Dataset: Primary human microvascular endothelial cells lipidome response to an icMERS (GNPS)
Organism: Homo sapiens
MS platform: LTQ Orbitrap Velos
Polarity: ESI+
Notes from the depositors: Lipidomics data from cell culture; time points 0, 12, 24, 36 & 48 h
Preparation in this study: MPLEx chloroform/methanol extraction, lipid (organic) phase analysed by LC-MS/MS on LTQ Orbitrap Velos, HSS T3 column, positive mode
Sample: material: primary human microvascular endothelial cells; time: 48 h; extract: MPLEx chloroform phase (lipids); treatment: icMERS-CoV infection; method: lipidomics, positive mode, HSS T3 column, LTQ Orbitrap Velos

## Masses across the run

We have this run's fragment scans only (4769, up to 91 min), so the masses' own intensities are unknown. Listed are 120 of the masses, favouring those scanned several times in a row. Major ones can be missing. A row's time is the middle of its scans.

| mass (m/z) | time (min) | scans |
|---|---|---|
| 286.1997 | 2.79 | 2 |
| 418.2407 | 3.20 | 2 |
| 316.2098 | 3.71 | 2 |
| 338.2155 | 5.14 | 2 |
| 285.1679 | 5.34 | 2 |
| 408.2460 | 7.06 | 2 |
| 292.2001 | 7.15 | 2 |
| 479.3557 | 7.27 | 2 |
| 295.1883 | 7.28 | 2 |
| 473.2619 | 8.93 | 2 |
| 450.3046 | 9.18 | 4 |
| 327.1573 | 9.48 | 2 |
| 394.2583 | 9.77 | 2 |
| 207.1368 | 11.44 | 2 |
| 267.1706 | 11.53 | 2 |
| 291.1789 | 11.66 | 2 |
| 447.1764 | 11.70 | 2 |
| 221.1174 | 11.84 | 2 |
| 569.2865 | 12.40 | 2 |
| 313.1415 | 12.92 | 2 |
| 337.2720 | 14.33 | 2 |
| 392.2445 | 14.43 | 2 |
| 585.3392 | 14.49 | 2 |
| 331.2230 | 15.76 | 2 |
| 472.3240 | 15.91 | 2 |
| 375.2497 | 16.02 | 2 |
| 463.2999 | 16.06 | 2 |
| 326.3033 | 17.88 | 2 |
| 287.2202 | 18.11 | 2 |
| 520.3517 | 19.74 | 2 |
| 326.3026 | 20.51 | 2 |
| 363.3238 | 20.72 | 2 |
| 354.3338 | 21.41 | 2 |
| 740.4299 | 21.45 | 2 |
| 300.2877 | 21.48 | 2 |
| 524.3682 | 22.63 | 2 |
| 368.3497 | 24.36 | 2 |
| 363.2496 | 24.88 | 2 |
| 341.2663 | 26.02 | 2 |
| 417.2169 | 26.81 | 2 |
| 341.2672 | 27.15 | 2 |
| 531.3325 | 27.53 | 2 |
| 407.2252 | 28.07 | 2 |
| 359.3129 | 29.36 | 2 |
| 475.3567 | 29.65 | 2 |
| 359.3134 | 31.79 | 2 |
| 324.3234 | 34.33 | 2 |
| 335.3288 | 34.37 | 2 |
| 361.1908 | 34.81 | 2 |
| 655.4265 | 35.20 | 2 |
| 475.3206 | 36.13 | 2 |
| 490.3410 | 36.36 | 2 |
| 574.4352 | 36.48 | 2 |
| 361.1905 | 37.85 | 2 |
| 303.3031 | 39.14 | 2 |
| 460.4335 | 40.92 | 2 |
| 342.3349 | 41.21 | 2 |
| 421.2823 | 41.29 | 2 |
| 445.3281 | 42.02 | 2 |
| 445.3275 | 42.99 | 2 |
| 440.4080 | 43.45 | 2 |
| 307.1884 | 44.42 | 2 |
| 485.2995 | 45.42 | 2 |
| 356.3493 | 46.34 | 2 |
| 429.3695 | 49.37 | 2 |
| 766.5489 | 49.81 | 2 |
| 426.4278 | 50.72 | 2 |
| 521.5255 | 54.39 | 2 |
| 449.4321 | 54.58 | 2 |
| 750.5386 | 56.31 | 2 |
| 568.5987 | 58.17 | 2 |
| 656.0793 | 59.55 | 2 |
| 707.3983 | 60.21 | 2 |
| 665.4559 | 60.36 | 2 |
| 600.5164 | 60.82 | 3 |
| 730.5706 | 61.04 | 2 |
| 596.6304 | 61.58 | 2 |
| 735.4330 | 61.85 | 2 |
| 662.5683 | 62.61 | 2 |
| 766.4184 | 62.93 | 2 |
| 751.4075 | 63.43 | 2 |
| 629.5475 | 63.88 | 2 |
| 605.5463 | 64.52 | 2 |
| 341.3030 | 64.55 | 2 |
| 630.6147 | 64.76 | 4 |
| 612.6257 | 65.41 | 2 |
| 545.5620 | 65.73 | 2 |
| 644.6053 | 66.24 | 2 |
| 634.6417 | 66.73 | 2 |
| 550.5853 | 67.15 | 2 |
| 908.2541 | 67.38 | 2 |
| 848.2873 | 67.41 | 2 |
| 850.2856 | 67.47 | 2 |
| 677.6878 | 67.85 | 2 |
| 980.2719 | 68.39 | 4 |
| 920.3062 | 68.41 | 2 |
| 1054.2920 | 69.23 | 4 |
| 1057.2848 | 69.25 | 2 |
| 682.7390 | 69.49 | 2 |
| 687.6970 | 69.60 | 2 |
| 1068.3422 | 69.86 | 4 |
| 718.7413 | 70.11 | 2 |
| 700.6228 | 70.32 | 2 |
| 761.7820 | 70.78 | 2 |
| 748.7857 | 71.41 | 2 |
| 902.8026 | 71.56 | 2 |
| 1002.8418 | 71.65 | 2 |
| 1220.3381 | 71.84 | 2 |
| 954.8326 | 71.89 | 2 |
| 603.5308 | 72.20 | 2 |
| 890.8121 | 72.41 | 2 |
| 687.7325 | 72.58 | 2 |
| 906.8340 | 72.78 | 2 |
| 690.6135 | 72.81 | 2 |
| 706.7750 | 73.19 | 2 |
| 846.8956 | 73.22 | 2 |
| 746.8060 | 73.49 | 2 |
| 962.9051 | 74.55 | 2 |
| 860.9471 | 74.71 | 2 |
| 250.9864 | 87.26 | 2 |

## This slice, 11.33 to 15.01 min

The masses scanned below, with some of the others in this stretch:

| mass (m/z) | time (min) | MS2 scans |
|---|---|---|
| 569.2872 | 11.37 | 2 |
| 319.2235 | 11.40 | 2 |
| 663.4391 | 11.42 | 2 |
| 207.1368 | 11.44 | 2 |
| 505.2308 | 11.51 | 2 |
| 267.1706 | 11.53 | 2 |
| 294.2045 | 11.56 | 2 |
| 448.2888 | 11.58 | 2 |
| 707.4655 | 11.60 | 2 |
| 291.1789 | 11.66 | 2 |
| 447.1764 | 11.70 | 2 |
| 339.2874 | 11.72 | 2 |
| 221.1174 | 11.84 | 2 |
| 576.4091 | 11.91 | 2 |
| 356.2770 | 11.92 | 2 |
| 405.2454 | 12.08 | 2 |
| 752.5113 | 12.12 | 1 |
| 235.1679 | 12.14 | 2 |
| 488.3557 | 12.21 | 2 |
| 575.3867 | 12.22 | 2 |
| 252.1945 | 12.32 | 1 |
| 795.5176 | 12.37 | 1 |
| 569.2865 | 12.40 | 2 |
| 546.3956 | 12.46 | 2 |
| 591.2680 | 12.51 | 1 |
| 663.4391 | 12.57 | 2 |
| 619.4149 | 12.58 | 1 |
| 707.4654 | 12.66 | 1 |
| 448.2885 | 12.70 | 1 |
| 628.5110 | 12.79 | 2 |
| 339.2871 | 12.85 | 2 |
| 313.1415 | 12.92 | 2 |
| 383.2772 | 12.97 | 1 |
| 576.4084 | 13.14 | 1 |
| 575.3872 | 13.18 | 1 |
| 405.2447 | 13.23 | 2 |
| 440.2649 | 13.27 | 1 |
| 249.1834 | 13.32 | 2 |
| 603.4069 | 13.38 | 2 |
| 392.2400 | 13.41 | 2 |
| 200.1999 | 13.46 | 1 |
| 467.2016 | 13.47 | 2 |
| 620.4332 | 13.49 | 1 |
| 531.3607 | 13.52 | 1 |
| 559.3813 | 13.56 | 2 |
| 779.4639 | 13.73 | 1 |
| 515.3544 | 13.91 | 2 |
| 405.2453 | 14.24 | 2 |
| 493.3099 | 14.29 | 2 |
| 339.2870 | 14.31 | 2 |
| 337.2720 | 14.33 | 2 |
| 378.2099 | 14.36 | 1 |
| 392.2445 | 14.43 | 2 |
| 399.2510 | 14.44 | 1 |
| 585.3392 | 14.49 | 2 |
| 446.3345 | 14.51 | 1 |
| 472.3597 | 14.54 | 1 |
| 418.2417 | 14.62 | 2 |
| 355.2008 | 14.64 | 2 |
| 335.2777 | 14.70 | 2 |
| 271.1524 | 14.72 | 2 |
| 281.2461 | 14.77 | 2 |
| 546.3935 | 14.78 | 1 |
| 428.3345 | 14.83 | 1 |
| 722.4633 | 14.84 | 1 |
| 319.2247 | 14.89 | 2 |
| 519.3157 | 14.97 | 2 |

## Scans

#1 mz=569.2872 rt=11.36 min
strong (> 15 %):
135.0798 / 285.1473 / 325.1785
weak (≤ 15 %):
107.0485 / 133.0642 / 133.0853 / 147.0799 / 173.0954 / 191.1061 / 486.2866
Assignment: [M+H]+ of C36H40O6; a weak lead is CC(C)(c1ccc(O)cc1)c1ccc(OCC(O)COc2ccc(C(C)(C)c3ccc(OCC4CO4)cc3)cc2)cc1 or something close to it. Estimated probability 0.51. Likely class: Benzene and substituted derivatives.
Assigned peaks:
- 107.0485 C7H7O+
- 133.0642 C9H9O+
- 135.0798 C9H11O+
- 173.0954 C12H13O+
- 285.1473 C18H21O3+
- 325.1785 C21H25O3+

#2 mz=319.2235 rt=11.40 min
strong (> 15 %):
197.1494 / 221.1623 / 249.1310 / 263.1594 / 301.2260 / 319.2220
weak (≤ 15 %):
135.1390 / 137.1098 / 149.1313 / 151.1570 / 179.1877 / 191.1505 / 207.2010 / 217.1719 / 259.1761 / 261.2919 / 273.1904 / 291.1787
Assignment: Best ion formula, uncertain: C18H32NaO3+. This scan alone may not settle the call. Some main peaks are unassigned, so the spectrum may be mixed.

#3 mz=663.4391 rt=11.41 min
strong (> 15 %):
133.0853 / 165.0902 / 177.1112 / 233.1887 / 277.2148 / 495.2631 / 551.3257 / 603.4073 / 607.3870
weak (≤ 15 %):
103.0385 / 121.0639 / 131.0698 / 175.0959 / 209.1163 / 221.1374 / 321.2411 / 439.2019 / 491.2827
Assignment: Fragments with one fitting formula: 133.0853 C6H13O3+, 131.0698 C6H11O3+, 121.0639 C8H9O+, 103.0385 C4H7O3+.

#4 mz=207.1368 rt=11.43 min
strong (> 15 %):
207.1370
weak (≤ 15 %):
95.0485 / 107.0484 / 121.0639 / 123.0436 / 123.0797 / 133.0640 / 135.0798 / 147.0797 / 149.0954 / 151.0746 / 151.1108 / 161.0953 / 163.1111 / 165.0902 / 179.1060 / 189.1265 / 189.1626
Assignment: C13H19O2+; most likely C13H18O2 as [M+H]+. No structure assigned. Estimated probability 0.79.
Assigned peaks:
- 95.0485 C6H7O+ (loss of C7H12O)
- 107.0484 C7H7O+ (loss of C6H12O)
- 121.0639 C8H9O+ (loss of C5H10O)
- 123.0436 C7H7O2+ (loss of C6H12)
- 123.0797 C8H11O+ (loss of C5H8O)
- 133.0640 C9H9O+ (loss of C4H10O)
- 135.0798 C9H11O+ (loss of C4H8O)
- 147.0797 C10H11O+ (loss of C3H8O)
- 149.0954 C10H13O+ (loss of C3H6O)
- 151.0746 C9H11O2+ (loss of C4H8)
- 151.1108 C10H15O+ (loss of C3H4O)
- 161.0953 C11H13O+ (loss of C2H6O)
- 163.1111 C11H15O+ (loss of C2H4O)
- 165.0902 C10H13O2+ (loss of C3H6)
- 179.1060 C11H15O2+ (loss of C2H4)
- 189.1265 C13H17O+ (loss of H2O)
- 207.1370 C13H19O2+ (precursor)

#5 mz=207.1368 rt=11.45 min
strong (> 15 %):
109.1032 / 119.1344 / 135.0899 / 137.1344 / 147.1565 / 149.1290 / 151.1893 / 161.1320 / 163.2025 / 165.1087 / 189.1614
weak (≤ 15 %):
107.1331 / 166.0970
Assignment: Best ion formula, uncertain: C13H19O2+. Some main peaks are unassigned, so the spectrum may be mixed.

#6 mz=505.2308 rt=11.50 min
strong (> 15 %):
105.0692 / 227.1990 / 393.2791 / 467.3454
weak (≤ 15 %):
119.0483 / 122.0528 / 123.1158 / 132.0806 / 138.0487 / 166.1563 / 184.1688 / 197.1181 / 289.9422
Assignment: Fragments with one fitting formula: 123.1158 C9H15+, 105.0692 C8H9+.

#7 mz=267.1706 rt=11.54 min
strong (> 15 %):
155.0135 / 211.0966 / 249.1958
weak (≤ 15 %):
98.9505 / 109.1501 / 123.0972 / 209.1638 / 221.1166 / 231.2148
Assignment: Best ion formula, uncertain: C12H28O4P+. Some main peaks are unassigned, so the spectrum may be mixed.

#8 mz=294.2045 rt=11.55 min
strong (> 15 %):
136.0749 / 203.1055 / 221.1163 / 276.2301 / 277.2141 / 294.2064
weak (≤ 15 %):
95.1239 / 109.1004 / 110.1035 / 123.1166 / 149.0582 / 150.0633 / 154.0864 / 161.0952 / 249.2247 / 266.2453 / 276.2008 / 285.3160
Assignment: C17H28NO3+; most likely C17H27NO3 as [M+H]+. No structure assigned. Estimated probability 0.86.
Chance of each structure for C17H24O3 [M+NH4]+:
- cyclandelate, CC1CC(OC(=O)C(O)c2ccccc2)CC(C)(C)C1 (13%)
- none of these (87%)
Assigned peaks:
- 109.1004 C8H13+ (loss of C9H15NO3)
- 123.1166 C9H15+ (loss of C8H13NO3)
- 136.0749 C8H10NO+ (loss of C9H18O2)
- 149.0582 C9H9O2+ (loss of C8H19NO)
- 154.0864 C8H12NO2+ (loss of C9H16O)
- 161.0952 C11H13O+ (loss of C6H15NO2)
- 221.1163 C13H17O3+ (loss of C4H11N)
- 294.2064 C17H28NO3+ (precursor)

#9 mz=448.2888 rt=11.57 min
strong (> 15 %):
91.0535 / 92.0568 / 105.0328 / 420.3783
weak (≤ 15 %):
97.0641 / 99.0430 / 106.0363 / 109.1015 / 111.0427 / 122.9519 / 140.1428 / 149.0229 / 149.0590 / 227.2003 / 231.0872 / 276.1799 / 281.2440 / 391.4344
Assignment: Fragments with one fitting formula: 140.1428 C9H18N+, 97.0641 C6H9O+, 91.0535 C7H7+.

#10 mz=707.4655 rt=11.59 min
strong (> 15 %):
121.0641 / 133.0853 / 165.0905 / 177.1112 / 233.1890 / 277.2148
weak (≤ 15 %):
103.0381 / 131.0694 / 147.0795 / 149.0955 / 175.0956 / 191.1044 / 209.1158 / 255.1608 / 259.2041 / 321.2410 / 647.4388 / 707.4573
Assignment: Fragments with one fitting formula: 165.0905 C10H13O2+, 149.0955 C10H13O+, 133.0853 C6H13O3+, 131.0694 C6H11O3+, 121.0641 C8H9O+, 103.0381 C4H7O3+. Ranked ion formulas (unconfirmed): C35H67N2O12+ 0.17.

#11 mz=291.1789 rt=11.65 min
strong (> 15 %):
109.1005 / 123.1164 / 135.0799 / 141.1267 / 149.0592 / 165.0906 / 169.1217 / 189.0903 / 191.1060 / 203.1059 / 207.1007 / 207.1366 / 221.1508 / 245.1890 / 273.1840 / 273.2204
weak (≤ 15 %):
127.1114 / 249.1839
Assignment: Best ion formula, uncertain: C14H27O6+. This ion alone may not settle the call. Estimated probability 0.68.
Assigned peaks:
- 109.1005 C8H13+ (loss of C6H14O6)
- 123.1164 C9H15+ (loss of C5H12O6)
- 127.1114 C8H15O+ (loss of C6H12O5)
- 135.0799 C9H11O+
- 141.1267 C9H17O+ (loss of C5H10O5)
- 149.0592 C9H9O2+
- 169.1217 C10H17O2+ (loss of C4H10O4)
- 189.0903 C12H13O2+
- 191.1060 C12H15O2+
- 203.1059 C13H15O2+
- 207.1007 C12H15O3+
- 207.1366 C13H19O2+

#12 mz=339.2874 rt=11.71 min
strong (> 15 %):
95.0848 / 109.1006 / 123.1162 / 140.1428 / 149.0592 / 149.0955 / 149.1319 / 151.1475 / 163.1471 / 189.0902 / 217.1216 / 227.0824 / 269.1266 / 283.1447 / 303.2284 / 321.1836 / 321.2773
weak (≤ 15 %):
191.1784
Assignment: Composition C21H39O3+; not identified further.

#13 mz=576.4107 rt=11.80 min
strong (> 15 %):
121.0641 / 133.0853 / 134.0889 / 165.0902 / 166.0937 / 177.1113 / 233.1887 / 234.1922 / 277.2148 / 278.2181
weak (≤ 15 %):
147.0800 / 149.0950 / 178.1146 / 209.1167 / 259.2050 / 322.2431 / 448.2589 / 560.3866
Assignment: [M+NH4]+ of C30H54O9; a weak lead is Anapoe-X-114, CC(C)(C)CC(C)(C)c1ccc(OCCOCCOCCOCCOCCOCCOCCOCCO)cc1 or something close to it. Estimated probability 0.52.
Chance of each structure for C30H54O9 [M+NH4]+:
- Anapoe-X-114, CC(C)(C)CC(C)(C)c1ccc(OCCOCCOCCOCCOCCOCCOCCOCCO)cc1 (47%)
- CCCCCCCCc1ccc(OCCOCCOCCOCCOCCOCCOCCOCCO)cc1 (8%)
- none of these (45%)
Assigned peaks:
- 121.0641 C8H9O+
- 133.0853 C6H13O3+
- 147.0800 C10H11O+
- 149.0950 C10H13O+
- 165.0902 C10H13O2+
- 177.1113 C8H17O4+
- 209.1167 C12H17O3+
- 233.1887 C16H25O+
- 259.2050 C18H27O+
- 277.2148 C18H29O2+

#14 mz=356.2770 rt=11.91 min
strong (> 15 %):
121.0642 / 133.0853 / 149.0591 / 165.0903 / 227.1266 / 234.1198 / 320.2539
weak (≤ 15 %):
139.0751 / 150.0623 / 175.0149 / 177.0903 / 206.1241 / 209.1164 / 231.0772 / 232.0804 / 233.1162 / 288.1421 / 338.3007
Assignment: C20H38NO4+; most likely C20H34O4 as [M+NH4]+. No structure assigned. Estimated probability 0.81.
Chance of each structure for C20H34O4 [M+NH4]+:
- CC(C)(C)CC(C)(C)c1ccc(OCCOCCOCCO)cc1 (27%)
- 2-[2-(2-octoxyethoxy)ethoxy]ethoxybenzene, CCCCCCCCOCCOCCOCCOc1ccccc1 (5%)
- none of these (68%)
Assigned peaks:
- 121.0642 C8H9O+
- 139.0751 C8H11O2+
- 149.0591 C9H9O2+
- 165.0903 C10H13O2+
- 177.0903 C11H13O2+
- 227.1266 C12H19O4+ (loss of C8H19N)

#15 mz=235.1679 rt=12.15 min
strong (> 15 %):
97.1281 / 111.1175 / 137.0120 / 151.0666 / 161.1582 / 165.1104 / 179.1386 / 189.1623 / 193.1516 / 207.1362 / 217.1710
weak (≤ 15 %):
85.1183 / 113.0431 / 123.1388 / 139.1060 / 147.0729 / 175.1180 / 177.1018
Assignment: Best ion formula, uncertain: C15H23O2+. Some main peaks are unassigned, so the spectrum may be mixed.

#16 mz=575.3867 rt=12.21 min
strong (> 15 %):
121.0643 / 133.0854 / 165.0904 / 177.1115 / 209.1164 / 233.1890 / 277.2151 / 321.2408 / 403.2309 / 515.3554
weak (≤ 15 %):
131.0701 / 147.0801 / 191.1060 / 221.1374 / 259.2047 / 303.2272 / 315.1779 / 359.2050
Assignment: Fragments with one fitting formula: 133.0854 C6H13O3+, 121.0643 C8H9O+.

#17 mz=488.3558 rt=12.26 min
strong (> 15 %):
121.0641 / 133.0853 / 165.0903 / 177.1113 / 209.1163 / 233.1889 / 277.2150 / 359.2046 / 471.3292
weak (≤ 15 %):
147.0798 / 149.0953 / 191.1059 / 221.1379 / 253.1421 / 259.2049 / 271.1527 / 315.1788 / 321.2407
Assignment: Likely CC(C)(C)CC(C)(C)c1ccc(OCCOCCOCCOCCOCCOCCO)cc1 (C26H46O7, [M+NH4]+). Estimated probability 0.73. Likely class: Benzene and substituted derivatives.
Chance of each structure for C26H46O7 [M+NH4]+:
- CC(C)(C)CC(C)(C)c1ccc(OCCOCCOCCOCCOCCOCCO)cc1 (73%)
- none of these (27%)
Assigned peaks:
- 121.0641 C8H9O+
- 147.0798 C10H11O+
- 165.0903 C10H13O2+
- 191.1059 C12H15O2+
- 209.1163 C12H17O3+
- 233.1889 C16H25O+ (piece *CCOc1ccc(C(C)(C)CC(C)(C)C)cc1)
- 271.1527 C14H23O5+
- 315.1788 C16H27O6+ (loss of C10H23NO)
- 359.2046 C18H31O7+ (piece *c1ccc(OCCOCCOCCOCCOCCOCCO)cc1)
- 471.3292 C26H47O7+ (loss of NH3)

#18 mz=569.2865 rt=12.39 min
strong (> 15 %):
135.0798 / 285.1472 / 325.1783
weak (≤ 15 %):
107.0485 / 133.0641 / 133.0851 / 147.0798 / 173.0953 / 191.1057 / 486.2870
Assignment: [M+H]+ of C36H40O6; a weak lead is CC(C)(c1ccc(O)cc1)c1ccc(OCC(O)COc2ccc(C(C)(C)c3ccc(OCC4CO4)cc3)cc2)cc1 or something close to it. Estimated probability 0.51.
Assigned peaks:
- 107.0485 C7H7O+
- 133.0641 C9H9O+
- 135.0798 C9H11O+
- 173.0953 C12H13O+
- 285.1472 C18H21O3+
- 325.1783 C21H25O3+

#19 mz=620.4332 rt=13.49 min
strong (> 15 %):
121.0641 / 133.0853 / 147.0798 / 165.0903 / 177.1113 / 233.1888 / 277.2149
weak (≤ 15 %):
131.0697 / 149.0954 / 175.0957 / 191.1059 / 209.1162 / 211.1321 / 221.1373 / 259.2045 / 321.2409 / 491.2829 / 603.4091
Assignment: C32H62NO10+; most likely C32H58O10 as [M+NH4]+. No structure assigned. Estimated probability 1.00.
Chance of each structure for C32H58O10 [M+NH4]+:
- Igepal CA, CC(C)(C)CC(C)(C)c1ccc(OCCOCCOCCOCCOCCOCCOCCOCCOCCO)cc1 (44%)
- CCCCCCCCc1ccc(OCCOCCOCCOCCOCCOCCOCCOCCOCCO)cc1 (14%)
- none of these (42%)
Assigned peaks:
- 121.0641 C8H9O+
- 131.0697 C6H11O3+
- 133.0853 C6H13O3+
- 147.0798 C10H11O+
- 149.0954 C10H13O+
- 165.0903 C10H13O2+
- 175.0957 C8H15O4+
- 177.1113 C8H17O4+
- 191.1059 C12H15O2+
- 209.1162 C12H17O3+
- 221.1373 C10H21O5+
- 233.1888 C16H25O+
- 259.2045 C18H27O+
- 277.2149 C18H29O2+
- 321.2409 C20H33O3+
- 491.2829 C24H43O10+ (loss of C8H19N)
- 603.4091 C32H59O10+ (loss of NH3)

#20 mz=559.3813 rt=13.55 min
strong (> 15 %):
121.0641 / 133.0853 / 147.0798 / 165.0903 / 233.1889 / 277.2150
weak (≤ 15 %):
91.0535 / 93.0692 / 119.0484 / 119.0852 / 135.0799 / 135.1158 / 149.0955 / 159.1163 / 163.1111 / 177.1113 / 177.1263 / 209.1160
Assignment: Composition C30H55O9+; not identified further. Estimated probability 0.95.
Assigned peaks:
- 93.0692 C7H9+
- 119.0484 C8H7O+
- 121.0641 C8H9O+
- 133.0853 C6H13O3+
- 135.0799 C9H11O+
- 147.0798 C10H11O+
- 149.0955 C10H13O+
- 163.1111 C11H15O+
- 165.0903 C10H13O2+
- 177.1113 C8H17O4+
- 177.1263 C12H17O+
- 209.1160 C12H17O3+
- 233.1889 C16H25O+
- 277.2150 C18H29O2+

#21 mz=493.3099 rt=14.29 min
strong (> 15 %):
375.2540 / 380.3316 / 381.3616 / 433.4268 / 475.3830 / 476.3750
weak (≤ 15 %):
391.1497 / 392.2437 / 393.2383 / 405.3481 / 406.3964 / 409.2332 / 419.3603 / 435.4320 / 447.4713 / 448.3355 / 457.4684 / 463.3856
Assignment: Best ion formula, uncertain: C26H46NaO7+. This ion alone may not settle the call.

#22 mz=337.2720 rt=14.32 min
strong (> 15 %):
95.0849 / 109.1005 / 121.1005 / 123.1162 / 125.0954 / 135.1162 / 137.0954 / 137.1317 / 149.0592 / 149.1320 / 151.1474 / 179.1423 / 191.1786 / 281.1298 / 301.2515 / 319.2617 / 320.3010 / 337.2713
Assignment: Composition C21H37O3+; not identified further. Estimated probability 0.99.
Assigned peaks:
- 95.0849 C7H11+
- 109.1005 C8H13+
- 121.1005 C9H13+
- 123.1162 C9H15+
- 125.0954 C8H13O+
- 135.1162 C10H15+
- 137.0954 C9H13O+
- 137.1317 C10H17+
- 149.0592 C9H9O2+
- 149.1320 C11H17+ (loss of C10H20O3)
- 151.1474 C11H19+ (loss of C10H18O3)
- 179.1423 C12H19O+ (loss of C9H18O2)
- 191.1786 C14H23+ (loss of C7H14O3)
- 301.2515 C21H33O+ (loss of 2 H2O)
- 319.2617 C21H35O2+ (loss of H2O)
- 337.2713 C21H37O3+ (precursor)

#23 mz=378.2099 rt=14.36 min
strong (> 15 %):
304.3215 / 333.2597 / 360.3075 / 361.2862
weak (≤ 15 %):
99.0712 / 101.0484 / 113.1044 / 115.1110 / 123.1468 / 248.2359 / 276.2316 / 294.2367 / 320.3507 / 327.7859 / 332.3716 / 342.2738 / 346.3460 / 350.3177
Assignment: Fragments with one fitting formula: 115.1110 C7H15O+.

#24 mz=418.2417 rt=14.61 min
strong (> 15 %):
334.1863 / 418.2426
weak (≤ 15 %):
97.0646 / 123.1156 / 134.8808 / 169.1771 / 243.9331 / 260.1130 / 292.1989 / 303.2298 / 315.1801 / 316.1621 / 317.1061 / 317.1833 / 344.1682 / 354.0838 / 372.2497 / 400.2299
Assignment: C21H32N5O4+; most likely C21H31N5O4 as [M+H]+. No structure assigned. Estimated probability 0.91.
Assigned peaks:
- 97.0646 C6H9O+
- 123.1156 C9H15+
- 260.1130 C12H14N5O2+ (loss of C9H18O2)
- 315.1801 C17H23N4O2+ (loss of C4H9NO2)
- 334.1863 C16H24N5O3+ (loss of C5H8O)
- 418.2426 C21H32N5O4+ (precursor)

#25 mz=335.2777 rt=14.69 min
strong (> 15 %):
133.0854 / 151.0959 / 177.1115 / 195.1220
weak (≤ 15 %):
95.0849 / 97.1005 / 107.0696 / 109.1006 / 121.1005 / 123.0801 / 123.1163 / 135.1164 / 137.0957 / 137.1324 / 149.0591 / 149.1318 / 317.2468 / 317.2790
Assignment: C18H39O5+; most likely C18H38O5 as [M+H]+. No structure assigned. Estimated probability 0.96.
Chance of each structure for C18H38O5 [M+H]+:
- 2-[2-[2-(2-decoxyethoxy)ethoxy]ethoxy]ethanol, CCCCCCCCCCOCCOCCOCCOCCO (43%)
- none of these (57%)
Assigned peaks:
- 95.0849 C7H11+
- 97.1005 C7H13+
- 107.0696 C4H11O3+
- 109.1006 C8H13+
- 123.1163 C9H15+
- 137.0957 C9H13O+
- 137.1324 C10H17+
- 151.0959 C6H15O4+ (loss of C12H24O)
- 195.1220 C8H19O5+ (loss of C10H20)

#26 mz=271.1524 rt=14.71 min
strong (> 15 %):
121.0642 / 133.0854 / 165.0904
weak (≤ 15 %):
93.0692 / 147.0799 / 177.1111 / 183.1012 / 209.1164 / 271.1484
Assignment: Composition C14H23O5+; not identified further. Estimated probability 1.00. Likely class: Phenol ethers.
Assigned peaks:
- 93.0692 C7H9+ (loss of C7H14O5)
- 121.0642 C8H9O+ (loss of C6H14O4)
- 133.0854 C6H13O3+ (loss of C8H10O2)
- 147.0799 C10H11O+
- 165.0904 C10H13O2+ (loss of C4H10O3)
- 209.1164 C12H17O3+ (loss of C2H6O2)

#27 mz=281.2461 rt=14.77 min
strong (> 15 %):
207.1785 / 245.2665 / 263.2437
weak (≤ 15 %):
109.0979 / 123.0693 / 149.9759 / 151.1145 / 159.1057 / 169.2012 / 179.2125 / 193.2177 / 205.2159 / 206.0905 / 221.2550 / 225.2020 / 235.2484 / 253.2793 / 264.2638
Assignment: Composition C18H33O2+; not identified further. This scan alone may not settle the call. Some main peaks are unassigned, so the spectrum may be mixed.

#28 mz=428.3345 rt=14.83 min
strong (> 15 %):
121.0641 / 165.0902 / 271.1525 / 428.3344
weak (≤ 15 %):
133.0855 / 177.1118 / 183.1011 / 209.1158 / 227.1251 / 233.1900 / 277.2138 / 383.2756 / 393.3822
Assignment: Composition C24H46NO5+; not identified further. Estimated probability 0.98. Likely class: Benzene and substituted derivatives.
Assigned peaks:
- 121.0641 C8H9O+
- 165.0902 C10H13O2+
- 183.1011 C10H15O3+
- 209.1158 C12H17O3+
- 271.1525 C14H23O5+ (loss of C10H23N)
- 383.2756 C22H39O5+ (loss of C2H7N)
- 428.3344 C24H46NO5+ (precursor)

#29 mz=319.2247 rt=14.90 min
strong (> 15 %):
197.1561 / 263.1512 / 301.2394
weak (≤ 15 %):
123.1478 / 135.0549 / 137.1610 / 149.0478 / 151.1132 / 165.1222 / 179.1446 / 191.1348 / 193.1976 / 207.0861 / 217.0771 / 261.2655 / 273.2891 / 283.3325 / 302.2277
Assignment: Best ion formula, uncertain: C20H31O3+. Some main peaks are unassigned, so the spectrum may be mixed.

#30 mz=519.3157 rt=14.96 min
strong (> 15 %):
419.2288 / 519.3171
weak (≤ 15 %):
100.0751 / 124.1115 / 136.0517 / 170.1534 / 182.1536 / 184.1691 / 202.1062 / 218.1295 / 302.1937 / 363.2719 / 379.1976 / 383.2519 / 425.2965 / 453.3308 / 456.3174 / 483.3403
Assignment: Precursor loses HCl to 483.3403. Fragments with one fitting formula: 100.0751 C5H10NO+.

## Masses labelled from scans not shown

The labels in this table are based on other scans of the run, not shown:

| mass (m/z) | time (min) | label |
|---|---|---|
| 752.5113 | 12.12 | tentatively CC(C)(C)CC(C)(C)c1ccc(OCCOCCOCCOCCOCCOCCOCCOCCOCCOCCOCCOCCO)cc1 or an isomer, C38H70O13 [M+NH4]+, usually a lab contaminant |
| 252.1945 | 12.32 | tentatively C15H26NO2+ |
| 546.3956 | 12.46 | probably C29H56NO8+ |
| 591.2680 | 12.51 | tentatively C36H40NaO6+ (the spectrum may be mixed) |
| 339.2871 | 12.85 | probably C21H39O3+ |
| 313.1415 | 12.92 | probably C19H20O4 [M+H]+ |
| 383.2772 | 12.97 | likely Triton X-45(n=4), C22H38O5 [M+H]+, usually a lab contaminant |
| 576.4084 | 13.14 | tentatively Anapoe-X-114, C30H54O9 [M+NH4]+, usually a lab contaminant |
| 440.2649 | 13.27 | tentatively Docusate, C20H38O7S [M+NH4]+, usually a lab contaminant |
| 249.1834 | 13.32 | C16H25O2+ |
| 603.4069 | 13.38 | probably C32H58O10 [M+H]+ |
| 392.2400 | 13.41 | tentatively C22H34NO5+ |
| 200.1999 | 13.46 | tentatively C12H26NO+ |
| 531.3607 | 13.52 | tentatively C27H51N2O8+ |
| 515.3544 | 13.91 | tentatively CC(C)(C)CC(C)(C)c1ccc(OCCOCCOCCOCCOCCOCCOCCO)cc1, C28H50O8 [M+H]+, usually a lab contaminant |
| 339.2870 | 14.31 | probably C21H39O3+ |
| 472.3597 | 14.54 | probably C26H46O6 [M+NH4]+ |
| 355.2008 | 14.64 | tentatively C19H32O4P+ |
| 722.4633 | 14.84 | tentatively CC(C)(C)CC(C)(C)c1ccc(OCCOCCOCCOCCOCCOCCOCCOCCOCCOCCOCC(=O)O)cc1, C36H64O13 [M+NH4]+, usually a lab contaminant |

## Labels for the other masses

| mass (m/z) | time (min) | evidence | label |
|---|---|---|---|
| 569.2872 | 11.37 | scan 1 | tentatively CC(C)(c1ccc(O)cc1)c1ccc(OCC(O)COc2ccc(C(C)(C)c3ccc(OCC4CO4)cc3)cc2)cc1 or an isomer, C36H40O6 [M+H]+, usually a lab contaminant |
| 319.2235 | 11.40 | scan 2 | tentatively C18H32NaO3+ (the spectrum may be mixed) |
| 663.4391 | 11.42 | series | likely an ethoxylated polymer, one of a series 44.026 Da apart in neutral mass |
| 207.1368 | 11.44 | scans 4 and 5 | probably C13H18O2 [M+H]+ |
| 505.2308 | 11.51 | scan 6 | unknown |
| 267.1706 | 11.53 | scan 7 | tentatively C12H28O4P+ (the spectrum may be mixed) |
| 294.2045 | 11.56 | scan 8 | probably C17H27NO3 [M+H]+ |
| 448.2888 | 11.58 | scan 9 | unknown |
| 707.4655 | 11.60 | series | likely an ethoxylated polymer, one of a series 44.026 Da apart in neutral mass |
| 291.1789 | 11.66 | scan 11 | tentatively C14H27O6+ |
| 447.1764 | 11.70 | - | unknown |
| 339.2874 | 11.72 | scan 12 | probably C21H39O3+ |
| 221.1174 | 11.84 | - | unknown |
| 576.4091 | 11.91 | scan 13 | tentatively Anapoe-X-114 or an isomer, C30H54O9 [M+NH4]+, usually a lab contaminant |
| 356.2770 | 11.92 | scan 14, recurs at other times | probably C20H34O4 [M+NH4]+ (perhaps background, or a peak's tail) |
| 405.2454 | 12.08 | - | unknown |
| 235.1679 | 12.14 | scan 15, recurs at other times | tentatively C15H23O2+ (the spectrum may be mixed) (perhaps background, or a peak's tail) |
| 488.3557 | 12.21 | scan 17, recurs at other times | likely CC(C)(C)CC(C)(C)c1ccc(OCCOCCOCCOCCOCCOCCO)cc1, C26H46O7 [M+NH4]+, usually a lab contaminant (perhaps background, or a peak's tail) |
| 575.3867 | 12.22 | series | likely an ethoxylated polymer, one of a series 44.026 Da apart in neutral mass |
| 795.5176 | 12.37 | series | likely an ethoxylated polymer, one of a series 44.026 Da apart in neutral mass |
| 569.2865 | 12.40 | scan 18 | tentatively CC(C)(c1ccc(O)cc1)c1ccc(OCC(O)COc2ccc(C(C)(C)c3ccc(OCC4CO4)cc3)cc2)cc1 or an isomer, C36H40O6 [M+H]+, usually a lab contaminant |
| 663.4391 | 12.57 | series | likely an ethoxylated polymer, one of a series 44.026 Da apart in neutral mass |
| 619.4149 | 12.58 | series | likely an ethoxylated polymer, one of a series 44.026 Da apart in neutral mass |
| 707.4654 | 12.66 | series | likely an ethoxylated polymer, one of a series 44.026 Da apart in neutral mass |
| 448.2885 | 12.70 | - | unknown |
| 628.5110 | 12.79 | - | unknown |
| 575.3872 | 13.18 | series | likely an ethoxylated polymer, one of a series 44.026 Da apart in neutral mass |
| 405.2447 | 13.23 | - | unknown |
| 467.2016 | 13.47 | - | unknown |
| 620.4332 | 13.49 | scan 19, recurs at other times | probably C32H58O10 [M+NH4]+ (perhaps background, or a peak's tail) |
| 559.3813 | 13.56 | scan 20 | C30H55O9+ |
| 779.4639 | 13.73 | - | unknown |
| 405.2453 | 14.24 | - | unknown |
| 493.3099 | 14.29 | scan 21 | tentatively C26H46NaO7+ |
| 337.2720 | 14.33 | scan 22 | C21H37O3+ |
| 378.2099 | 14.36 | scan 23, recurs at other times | unknown (perhaps background, or a peak's tail) |
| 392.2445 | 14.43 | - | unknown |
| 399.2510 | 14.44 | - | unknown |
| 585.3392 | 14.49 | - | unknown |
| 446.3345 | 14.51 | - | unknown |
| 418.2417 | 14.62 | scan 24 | probably C21H31N5O4 [M+H]+ |
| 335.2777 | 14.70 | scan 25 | probably C18H38O5 [M+H]+ |
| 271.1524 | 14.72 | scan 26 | C14H23O5+ |
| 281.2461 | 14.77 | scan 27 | probably C18H33O2+ (the spectrum may be mixed) |
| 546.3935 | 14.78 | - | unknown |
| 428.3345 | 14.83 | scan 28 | C24H46NO5+ |
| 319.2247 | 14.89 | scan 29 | tentatively C20H31O3+ (the spectrum may be mixed) |
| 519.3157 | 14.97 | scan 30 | unknown |